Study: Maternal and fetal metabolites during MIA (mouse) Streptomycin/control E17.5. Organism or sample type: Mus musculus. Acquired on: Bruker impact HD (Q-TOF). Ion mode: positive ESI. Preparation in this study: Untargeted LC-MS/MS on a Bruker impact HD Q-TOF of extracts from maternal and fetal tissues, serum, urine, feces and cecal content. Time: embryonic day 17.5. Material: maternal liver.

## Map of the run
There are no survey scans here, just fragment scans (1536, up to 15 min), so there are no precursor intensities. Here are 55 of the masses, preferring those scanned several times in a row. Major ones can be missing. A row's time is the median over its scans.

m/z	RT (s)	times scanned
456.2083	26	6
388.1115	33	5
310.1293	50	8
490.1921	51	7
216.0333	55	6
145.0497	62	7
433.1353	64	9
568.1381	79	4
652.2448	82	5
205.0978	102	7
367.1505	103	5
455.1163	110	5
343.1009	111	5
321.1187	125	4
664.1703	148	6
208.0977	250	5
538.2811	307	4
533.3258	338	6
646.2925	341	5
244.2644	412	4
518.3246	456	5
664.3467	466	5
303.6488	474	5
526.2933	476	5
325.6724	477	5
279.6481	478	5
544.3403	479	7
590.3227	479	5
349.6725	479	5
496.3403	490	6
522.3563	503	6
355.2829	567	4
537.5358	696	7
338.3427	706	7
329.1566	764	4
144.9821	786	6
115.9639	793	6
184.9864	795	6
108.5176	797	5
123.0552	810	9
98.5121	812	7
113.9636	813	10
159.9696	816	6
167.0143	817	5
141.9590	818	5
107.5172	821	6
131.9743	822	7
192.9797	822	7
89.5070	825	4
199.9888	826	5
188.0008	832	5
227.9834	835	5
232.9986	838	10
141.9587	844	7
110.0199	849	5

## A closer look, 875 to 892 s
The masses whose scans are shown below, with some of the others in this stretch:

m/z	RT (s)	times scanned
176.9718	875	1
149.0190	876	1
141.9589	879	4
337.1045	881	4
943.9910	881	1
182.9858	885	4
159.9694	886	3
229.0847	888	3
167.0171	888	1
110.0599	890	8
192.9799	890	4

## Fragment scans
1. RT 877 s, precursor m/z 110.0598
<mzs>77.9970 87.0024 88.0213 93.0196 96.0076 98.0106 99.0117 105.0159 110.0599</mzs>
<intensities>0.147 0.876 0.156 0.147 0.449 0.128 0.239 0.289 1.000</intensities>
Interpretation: Best ion formula, uncertain: C6H8NO+. A better scan would help confirm this. Some main peaks are unassigned, so the spectrum may be mixed.

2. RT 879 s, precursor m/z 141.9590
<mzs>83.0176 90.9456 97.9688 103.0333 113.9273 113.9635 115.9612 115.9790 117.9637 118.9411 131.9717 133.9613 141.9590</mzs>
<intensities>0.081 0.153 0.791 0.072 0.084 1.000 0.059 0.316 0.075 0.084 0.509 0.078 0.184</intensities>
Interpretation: Reads as inorganic or metal-containing ion. Confidence 0.80.

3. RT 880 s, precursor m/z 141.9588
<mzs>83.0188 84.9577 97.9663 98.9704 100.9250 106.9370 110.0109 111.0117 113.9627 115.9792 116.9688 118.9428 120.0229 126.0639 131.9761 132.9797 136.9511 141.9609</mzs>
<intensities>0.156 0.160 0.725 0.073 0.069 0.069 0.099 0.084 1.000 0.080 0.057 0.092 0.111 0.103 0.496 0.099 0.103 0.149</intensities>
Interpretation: Reads as inorganic or metal-containing ion. Confidence 0.80.

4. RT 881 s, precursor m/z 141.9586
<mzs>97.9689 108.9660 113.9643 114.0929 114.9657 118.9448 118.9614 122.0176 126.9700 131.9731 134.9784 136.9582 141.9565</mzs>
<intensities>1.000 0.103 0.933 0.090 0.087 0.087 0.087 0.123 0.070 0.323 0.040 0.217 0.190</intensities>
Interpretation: Reads as inorganic or metal-containing ion. Confidence 0.80.

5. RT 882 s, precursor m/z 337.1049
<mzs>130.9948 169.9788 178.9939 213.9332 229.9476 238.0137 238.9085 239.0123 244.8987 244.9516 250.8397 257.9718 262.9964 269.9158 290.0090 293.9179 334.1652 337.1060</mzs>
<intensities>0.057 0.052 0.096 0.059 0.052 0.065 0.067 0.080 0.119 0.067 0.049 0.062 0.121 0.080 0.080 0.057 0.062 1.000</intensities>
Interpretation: Best ion formula, uncertain: C18H18NaO5+. This ion alone may not settle the call.

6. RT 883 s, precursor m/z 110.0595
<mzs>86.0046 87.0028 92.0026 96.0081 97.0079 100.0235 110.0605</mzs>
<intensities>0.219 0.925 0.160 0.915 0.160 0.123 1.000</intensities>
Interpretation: Best ion formula, uncertain: C6H8NO+. A better scan would help confirm this. Some main peaks are unassigned, so the spectrum may be mixed.

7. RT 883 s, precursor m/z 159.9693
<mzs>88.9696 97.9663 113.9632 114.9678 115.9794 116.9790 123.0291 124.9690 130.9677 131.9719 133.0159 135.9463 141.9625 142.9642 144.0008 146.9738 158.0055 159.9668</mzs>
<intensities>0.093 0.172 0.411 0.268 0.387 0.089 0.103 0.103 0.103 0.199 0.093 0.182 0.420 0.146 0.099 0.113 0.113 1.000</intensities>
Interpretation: Precursor loses CO2 to 115.9794, CH2O2 to 113.9632.

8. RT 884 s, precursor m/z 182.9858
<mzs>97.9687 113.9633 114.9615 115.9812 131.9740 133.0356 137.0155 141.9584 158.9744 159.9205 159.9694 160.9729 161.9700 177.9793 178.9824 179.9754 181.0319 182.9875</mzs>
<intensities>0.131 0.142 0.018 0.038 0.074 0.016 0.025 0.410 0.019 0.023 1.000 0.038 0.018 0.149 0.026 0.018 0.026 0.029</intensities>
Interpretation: Reads as inorganic or metal-containing ion. Confidence 0.80.

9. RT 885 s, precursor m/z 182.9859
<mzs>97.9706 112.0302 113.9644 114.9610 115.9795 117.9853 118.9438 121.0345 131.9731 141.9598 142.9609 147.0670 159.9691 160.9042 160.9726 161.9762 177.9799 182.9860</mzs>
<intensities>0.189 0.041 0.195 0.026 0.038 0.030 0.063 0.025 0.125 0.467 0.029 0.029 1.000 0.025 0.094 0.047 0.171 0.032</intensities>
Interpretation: Reads as inorganic or metal-containing ion. Confidence 0.80.

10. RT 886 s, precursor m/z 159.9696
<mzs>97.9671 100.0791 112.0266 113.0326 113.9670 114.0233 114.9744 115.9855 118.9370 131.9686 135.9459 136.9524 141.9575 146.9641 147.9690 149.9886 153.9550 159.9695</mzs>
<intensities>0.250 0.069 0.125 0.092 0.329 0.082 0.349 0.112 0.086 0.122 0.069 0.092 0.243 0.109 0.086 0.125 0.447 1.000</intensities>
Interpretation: Best ion formula, uncertain: C4H2NO4S+. A better scan would help confirm this.

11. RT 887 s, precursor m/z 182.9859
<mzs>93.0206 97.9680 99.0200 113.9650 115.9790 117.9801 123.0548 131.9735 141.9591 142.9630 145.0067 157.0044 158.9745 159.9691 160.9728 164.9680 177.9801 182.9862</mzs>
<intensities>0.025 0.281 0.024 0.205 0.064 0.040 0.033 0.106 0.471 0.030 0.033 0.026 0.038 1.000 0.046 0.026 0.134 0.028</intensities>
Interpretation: Reads as inorganic or metal-containing ion. Confidence 0.80.

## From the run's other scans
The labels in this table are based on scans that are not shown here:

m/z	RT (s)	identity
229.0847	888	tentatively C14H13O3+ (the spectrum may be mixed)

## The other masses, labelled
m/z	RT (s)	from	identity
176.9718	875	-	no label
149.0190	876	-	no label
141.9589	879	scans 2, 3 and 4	probably an inorganic or metal-containing ion
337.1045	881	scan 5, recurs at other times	tentatively C18H18NaO5+ (perhaps background, or a peak's tail)
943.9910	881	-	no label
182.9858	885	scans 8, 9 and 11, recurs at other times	probably an inorganic or metal-containing ion (perhaps background, or a peak's tail)
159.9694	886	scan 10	tentatively C4H2NO4S+
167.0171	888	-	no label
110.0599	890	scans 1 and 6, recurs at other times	tentatively C6H8NO+ (the spectrum may be mixed) (perhaps background, or a peak's tail)
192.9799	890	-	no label